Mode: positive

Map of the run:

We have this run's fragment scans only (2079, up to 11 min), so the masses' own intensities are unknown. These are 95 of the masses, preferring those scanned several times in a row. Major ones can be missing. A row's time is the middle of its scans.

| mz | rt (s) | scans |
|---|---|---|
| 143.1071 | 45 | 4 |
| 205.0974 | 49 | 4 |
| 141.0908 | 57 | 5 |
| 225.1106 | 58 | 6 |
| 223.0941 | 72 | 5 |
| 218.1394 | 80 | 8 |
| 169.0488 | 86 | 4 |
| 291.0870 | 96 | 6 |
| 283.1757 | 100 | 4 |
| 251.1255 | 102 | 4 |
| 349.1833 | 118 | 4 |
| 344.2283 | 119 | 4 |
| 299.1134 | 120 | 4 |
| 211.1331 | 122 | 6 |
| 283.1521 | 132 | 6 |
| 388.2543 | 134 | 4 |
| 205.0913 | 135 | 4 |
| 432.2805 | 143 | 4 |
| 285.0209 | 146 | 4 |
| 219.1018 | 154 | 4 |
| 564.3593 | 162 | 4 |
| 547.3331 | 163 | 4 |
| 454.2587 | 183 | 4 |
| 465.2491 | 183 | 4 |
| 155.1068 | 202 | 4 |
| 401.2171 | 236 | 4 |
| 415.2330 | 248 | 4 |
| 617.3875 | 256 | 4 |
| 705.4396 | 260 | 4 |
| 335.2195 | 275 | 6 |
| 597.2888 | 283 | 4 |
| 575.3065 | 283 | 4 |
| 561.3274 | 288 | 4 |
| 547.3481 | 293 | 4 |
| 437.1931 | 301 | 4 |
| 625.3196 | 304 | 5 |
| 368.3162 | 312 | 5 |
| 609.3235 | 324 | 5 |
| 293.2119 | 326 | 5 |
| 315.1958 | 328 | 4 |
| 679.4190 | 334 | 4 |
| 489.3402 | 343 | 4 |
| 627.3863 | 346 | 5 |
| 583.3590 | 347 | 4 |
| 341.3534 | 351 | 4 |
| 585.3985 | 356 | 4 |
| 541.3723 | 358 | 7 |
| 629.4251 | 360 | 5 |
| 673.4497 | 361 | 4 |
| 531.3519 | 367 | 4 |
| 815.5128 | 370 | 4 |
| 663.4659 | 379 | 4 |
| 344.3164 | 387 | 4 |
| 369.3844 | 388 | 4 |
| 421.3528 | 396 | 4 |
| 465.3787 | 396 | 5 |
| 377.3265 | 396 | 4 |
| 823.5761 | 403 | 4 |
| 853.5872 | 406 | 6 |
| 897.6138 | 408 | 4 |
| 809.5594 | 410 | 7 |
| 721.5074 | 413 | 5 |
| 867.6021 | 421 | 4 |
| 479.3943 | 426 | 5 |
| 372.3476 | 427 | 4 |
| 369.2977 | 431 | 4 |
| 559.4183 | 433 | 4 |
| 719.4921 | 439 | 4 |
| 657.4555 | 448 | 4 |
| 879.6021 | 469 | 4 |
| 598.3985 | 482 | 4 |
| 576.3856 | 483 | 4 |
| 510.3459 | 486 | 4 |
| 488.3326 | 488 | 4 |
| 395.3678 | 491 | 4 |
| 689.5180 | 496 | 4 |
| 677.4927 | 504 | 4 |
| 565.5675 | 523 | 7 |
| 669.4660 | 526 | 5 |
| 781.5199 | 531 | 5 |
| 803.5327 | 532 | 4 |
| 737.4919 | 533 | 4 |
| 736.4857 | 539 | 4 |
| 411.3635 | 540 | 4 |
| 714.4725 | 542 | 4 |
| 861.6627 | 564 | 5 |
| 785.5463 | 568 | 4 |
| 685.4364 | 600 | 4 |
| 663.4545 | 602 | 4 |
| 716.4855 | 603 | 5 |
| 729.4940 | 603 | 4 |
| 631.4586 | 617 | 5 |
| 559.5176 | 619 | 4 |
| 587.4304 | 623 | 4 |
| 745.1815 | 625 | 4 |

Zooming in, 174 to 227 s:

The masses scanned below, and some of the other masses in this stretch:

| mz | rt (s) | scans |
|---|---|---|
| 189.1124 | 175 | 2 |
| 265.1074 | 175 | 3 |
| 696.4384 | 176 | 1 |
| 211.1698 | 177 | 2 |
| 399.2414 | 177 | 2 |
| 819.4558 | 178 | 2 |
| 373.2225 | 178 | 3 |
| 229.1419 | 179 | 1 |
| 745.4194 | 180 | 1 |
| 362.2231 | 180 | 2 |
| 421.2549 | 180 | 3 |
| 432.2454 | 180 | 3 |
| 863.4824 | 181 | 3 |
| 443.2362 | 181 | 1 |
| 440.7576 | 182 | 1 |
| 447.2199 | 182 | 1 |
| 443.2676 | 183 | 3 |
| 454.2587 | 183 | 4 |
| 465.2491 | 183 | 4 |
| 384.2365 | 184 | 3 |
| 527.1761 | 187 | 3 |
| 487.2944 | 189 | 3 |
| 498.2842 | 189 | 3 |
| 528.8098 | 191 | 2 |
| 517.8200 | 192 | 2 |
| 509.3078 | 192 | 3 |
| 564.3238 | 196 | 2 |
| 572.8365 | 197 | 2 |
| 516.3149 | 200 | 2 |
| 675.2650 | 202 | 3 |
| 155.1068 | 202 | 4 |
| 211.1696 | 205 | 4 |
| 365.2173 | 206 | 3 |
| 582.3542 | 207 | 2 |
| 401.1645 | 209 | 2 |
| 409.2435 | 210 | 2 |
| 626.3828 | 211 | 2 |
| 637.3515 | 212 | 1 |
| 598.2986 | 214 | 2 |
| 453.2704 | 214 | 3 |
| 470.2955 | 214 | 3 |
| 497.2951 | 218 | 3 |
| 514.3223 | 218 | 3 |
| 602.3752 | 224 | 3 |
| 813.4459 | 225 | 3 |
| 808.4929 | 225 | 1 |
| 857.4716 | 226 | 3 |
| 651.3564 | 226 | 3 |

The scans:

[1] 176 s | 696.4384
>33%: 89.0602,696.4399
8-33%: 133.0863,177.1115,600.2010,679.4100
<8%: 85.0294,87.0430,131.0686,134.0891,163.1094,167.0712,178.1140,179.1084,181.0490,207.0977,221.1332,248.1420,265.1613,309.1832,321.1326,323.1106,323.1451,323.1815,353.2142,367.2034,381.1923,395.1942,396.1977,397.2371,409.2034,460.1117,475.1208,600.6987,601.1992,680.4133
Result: Likely HO-PEG15-OH, OCCOCCOCCOCCOCCOCCOCCOCCOCCOCCOCCOCCOCCOCCOCCO or a close isomer (C30H62O16, [M+NH4]+). (p = 0.75). Likely class: Organooxygen compounds.
Candidates for C30H62O16 [M+NH4]+, with the chance of each: 34% HO-PEG15-OH, OCCOCCOCCOCCOCCOCCOCCOCCOCCOCCOCCOCCOCCOCCOCCO; 66% none of these
Peak formulas, by exact mass: m/z 87.0430 C4H7O2+; m/z 89.0602 C4H9O2+; m/z 133.0863 C6H13O3+; m/z 177.1115 C8H17O4+; m/z 181.0490 C9H9O4+; m/z 248.1420 C18H18N+; m/z 309.1832 C21H25O2+; m/z 321.1326 C17H21O6+; m/z 323.1106 C16H19O7+; m/z 367.2034 C27H27O+; m/z 679.4100 C30H63O16+; m/z 696.4399 C30H66NO16+ precursor

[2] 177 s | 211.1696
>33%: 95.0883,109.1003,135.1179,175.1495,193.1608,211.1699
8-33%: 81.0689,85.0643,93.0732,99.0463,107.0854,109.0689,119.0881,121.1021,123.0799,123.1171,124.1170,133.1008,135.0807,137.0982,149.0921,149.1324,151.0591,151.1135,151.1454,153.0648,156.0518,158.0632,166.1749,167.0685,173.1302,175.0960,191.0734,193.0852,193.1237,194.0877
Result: Composition C13H23O2+; not identified further. This scan alone may not settle the call.

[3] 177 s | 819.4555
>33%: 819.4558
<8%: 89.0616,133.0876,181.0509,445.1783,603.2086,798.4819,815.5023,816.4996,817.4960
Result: Ion formula probably C35H72NaO19+. Another ion of the same compound would help confirm this.

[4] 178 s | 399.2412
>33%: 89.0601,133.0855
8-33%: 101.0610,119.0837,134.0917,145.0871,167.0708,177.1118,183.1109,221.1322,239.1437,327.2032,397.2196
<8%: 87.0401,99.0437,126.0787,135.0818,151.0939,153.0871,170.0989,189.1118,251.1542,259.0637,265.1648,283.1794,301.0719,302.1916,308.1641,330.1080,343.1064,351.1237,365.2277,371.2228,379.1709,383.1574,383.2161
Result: Ion formula probably C18H39O7S+. (p = 0.61).
Candidates for C18H38O7S [M+H]+, with the chance of each: 38% 2-[2-(2-dodecoxyethoxy)ethoxy]ethyl hydrogen sulfate, CCCCCCCCCCCCOCCOCCOCCOS(=O)(=O)O; 62% none of these
Peak formulas, by exact mass: m/z 89.0601 C4H9O2+; m/z 99.0437 C5H7O2+; m/z 133.0855 C6H13O3+; m/z 167.0708 C9H11O3+; m/z 177.1118 C8H17O4+; m/z 189.1118 C9H17O4+; m/z 265.1648 C12H25O6+

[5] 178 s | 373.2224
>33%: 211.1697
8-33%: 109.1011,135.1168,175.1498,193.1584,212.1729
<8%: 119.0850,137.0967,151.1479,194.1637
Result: Tentatively CC1=C(CCC(C)OC2OC(CO)C(O)C(O)C2O)C(C)(C)CC(=O)C1 or a related isomer (C19H32O7, [M+H]+). (p = 0.56). Likely class: Fatty Acyls.
Peak formulas, by exact mass: m/z 109.1011 C8H13+; m/z 119.0850 C9H11+; m/z 135.1168 C10H15+; m/z 193.1584 C13H21O+; m/z 211.1697 C13H23O2+

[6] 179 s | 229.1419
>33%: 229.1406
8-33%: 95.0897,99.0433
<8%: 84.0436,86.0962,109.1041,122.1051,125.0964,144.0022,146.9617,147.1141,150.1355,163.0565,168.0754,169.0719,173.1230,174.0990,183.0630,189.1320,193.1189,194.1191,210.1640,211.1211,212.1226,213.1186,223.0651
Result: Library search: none. No confident formula. Small ions: 125.0964 C8H13O+, 86.0962 C5H12N+. Often a marker: 86.0962 (leucine or isoleucine immonium); isomers are possible.

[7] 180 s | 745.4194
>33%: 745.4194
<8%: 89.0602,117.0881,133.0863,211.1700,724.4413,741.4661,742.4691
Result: Ion formula probably C32H66NaO17+. This scan alone may not settle the call.

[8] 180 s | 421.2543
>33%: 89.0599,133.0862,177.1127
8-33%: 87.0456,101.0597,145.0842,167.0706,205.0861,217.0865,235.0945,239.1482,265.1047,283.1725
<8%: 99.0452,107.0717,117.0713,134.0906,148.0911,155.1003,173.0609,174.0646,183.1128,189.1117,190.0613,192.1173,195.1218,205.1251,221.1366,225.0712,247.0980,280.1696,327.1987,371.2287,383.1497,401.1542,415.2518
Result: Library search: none. No confident formula. Small ions: 167.0706 C9H11O3+, 133.0862 C6H13O3+, 101.0597 C5H9O2+, 89.0599 C4H9O2+. Often a marker: 133.0862 (polyethylene glycol unit), 89.0599 (polyethylene glycol unit); isomers are possible.

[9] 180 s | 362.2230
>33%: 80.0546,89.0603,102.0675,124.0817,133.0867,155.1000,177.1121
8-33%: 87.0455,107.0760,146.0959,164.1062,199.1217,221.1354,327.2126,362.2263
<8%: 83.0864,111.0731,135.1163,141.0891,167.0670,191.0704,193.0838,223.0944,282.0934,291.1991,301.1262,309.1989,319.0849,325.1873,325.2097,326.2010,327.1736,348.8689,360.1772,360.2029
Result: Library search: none. No confident formula. Small ions: 146.0959 C10H12N+, 135.1163 C10H15+.

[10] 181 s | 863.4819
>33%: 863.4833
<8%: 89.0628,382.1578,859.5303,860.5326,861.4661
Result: Ion formula probably C37H76NaO20+. Another ion of the same compound would help confirm this.

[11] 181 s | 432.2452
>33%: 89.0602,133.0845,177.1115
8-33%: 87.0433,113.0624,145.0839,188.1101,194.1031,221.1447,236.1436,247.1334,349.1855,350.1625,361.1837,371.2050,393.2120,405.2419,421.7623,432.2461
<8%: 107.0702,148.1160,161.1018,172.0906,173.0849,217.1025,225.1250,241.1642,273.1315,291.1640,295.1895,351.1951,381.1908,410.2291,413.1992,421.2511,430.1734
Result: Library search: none. No confident formula. Small ions: 107.0702 C4H11O3+, 89.0602 C4H9O2+, 87.0433 C4H7O2+. Often a marker: 89.0602 (polyethylene glycol unit); isomers are possible.

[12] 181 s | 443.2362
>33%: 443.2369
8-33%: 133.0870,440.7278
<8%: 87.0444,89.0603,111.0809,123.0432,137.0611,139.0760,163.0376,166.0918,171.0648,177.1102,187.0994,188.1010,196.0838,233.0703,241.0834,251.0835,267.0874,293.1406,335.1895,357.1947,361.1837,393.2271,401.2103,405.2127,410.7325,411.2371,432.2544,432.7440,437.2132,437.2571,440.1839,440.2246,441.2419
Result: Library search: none. No confident formula. Small ions: 111.0809 C7H11O+, 89.0603 C4H9O2+, 87.0444 C4H7O2+. Often a marker: 89.0603 (polyethylene glycol unit); isomers are possible.

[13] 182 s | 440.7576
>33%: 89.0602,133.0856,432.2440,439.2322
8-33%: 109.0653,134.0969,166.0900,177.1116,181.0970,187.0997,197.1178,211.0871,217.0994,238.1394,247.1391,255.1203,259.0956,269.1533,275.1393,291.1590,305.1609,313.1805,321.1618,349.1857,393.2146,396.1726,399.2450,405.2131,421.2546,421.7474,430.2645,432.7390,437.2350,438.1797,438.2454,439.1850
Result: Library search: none. No confident formula. Small ions: 134.0969 C9H12N+, 133.0856 C6H13O3+, 109.0653 C7H9O+, 89.0602 C4H9O2+. Often a marker: 133.0856 (polyethylene glycol unit), 89.0602 (polyethylene glycol unit); isomers are possible.

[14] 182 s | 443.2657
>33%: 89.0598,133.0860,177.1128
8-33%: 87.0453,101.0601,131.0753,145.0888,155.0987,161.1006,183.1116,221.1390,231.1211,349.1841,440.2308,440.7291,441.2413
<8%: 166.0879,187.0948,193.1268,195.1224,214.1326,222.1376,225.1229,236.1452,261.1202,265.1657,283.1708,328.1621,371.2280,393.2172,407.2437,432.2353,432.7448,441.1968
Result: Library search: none. No confident formula. Small ions: 133.0860 C6H13O3+, 101.0601 C5H9O2+, 89.0598 C4H9O2+. Often a marker: 133.0860 (polyethylene glycol unit), 89.0598 (polyethylene glycol unit); isomers are possible.

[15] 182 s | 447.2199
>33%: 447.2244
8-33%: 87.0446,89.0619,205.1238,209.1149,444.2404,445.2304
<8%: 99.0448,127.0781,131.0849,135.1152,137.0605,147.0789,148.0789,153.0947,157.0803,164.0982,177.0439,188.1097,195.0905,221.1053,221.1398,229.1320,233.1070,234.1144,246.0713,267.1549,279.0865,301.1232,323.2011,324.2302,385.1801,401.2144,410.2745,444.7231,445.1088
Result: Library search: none. No confident formula. Neutral losses: CH2O2 to 401.2144, C6H12O6 to 267.1549. Small ions: 131.0849 C10H11+, 87.0446 C4H7O2+.

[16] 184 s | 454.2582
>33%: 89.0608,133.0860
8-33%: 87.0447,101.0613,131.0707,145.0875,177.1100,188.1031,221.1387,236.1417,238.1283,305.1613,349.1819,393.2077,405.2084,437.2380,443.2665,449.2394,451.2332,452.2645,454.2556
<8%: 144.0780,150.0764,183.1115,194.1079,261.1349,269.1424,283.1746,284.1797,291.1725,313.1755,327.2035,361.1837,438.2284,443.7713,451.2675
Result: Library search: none. No confident formula. Small ions: 133.0860 C6H13O3+, 131.0707 C6H11O3+. Often a marker: 133.0860 (polyethylene glycol unit); isomers are possible.

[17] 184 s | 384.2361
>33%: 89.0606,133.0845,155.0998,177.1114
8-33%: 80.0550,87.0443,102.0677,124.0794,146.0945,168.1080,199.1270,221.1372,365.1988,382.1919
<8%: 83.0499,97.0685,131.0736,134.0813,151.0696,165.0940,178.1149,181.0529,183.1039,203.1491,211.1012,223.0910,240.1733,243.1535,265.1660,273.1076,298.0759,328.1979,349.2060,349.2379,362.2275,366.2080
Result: Ion formula probably C20H34NO6+. This scan alone may not settle the call.

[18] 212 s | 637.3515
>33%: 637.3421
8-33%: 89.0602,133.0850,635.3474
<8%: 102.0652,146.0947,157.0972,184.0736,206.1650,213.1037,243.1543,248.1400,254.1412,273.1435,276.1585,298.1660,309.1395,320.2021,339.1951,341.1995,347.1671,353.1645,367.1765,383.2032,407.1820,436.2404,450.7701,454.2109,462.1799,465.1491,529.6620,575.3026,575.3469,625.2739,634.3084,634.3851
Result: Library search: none. No confident formula. Small ions: 157.0972 C7H13N2O2+, 89.0602 C4H9O2+. Often a marker: 89.0602 (polyethylene glycol unit); isomers are possible.

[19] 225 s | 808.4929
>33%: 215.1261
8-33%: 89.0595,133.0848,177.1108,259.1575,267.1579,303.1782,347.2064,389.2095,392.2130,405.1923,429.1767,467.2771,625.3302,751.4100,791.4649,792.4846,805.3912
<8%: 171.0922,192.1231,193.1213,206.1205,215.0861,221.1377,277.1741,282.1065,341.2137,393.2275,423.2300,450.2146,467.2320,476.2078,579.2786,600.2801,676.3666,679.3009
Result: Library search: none. No confident formula. Neutral losses: NH3 to 791.4649. Small ions: 89.0595 C4H9O2+. Often a marker: 89.0595 (polyethylene glycol unit); isomers are possible.

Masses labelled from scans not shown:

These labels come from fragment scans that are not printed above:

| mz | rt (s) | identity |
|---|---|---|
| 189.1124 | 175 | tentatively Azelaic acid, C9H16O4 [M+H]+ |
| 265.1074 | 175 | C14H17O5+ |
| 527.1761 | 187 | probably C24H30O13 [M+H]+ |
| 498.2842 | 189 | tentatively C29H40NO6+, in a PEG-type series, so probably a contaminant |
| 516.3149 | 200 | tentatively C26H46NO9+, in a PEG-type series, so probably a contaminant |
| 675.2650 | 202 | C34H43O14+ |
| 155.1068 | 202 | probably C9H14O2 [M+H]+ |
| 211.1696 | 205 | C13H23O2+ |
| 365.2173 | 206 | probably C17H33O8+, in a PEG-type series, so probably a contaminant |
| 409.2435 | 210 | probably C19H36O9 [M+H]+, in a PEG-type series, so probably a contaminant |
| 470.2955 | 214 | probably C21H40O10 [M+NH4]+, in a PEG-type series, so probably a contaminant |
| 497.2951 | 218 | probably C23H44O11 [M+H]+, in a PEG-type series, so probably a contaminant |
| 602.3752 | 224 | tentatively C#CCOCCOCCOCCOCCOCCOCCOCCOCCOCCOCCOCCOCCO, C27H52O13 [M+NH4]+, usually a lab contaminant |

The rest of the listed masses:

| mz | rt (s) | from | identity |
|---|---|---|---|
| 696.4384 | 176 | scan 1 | likely HO-PEG15-OH or an isomer, C30H62O16 [M+NH4]+, usually a lab contaminant |
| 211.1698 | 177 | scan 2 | probably C13H23O2+ |
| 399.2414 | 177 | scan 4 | tentatively C18H39O7S+, in a PEG-type series, so probably a contaminant |
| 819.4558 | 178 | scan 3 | tentatively C35H72NaO19+ |
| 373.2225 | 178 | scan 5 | tentatively CC1=C(CCC(C)OC2OC(CO)C(O)C(O)C2O)C(C)(C)CC(=O)C1 or an isomer, C19H32O7 [M+H]+ |
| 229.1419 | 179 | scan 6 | unlabelled |
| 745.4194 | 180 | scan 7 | tentatively C32H66NaO17+ |
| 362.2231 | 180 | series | probably a PEG-type polymer or detergent, one of a series 44.026 Da apart in neutral mass |
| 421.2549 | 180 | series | probably a PEG-type polymer or detergent, one of a series 44.026 Da apart in neutral mass |
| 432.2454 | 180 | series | probably a PEG-type polymer or detergent, one of a series 44.026 Da apart in neutral mass |
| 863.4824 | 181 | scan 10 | tentatively C37H76NaO20+ |
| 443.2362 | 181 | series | probably a PEG-type polymer or detergent, one of a series 44.026 Da apart in neutral mass |
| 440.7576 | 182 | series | probably a PEG-type polymer or detergent, one of a series 44.026 Da apart in neutral mass |
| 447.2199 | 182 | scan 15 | unlabelled |
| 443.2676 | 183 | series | probably a PEG-type polymer or detergent, one of a series 44.026 Da apart in neutral mass |
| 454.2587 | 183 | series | probably a PEG-type polymer or detergent, one of a series 44.026 Da apart in neutral mass |
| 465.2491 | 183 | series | probably a PEG-type polymer or detergent, one of a series 44.026 Da apart in neutral mass |
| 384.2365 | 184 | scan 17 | tentatively C20H34NO6+, in a PEG-type series, so probably a contaminant |
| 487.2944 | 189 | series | probably a PEG-type polymer or detergent, one of a series 44.026 Da apart in neutral mass |
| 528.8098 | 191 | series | probably a PEG-type polymer or detergent, one of a series 44.026 Da apart in neutral mass |
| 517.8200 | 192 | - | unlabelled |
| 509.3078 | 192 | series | probably a PEG-type polymer or detergent, one of a series 44.026 Da apart in neutral mass |
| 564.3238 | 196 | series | probably a PEG-type polymer or detergent, one of a series 44.026 Da apart in neutral mass |
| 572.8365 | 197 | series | probably a PEG-type polymer or detergent, one of a series 44.026 Da apart in neutral mass |
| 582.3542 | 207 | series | probably a PEG-type polymer or detergent, one of a series 44.026 Da apart in neutral mass |
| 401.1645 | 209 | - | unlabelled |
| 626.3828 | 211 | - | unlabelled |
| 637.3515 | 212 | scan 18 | unlabelled |
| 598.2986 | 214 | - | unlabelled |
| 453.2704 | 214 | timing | probably [M+H]+ of the molecule that gives 470.2955 (C21H40O10), in a PEG-type series, so probably a contaminant |
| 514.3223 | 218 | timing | probably [M+NH4]+ of the molecule that gives 497.2951 (C23H44O11), in a PEG-type series, so probably a contaminant |
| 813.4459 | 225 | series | probably a PEG-type polymer or detergent, one of a series 44.026 Da apart in neutral mass |
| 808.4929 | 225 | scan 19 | unlabelled |
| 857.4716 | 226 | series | probably a PEG-type polymer or detergent, one of a series 44.026 Da apart in neutral mass |
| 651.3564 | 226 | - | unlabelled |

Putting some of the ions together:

- At 214 s, 2 masses probably come from one molecule, C21H40O10, in a PEG-type series, so probably a contaminant: 470.2955 [M+NH4]+ and 453.2704 [M+H]+.
- At 218 s, 2 masses probably come from one molecule, C23H44O11, in a PEG-type series, so probably a contaminant: 497.2951 [M+H]+ and 514.3223 [M+NH4]+.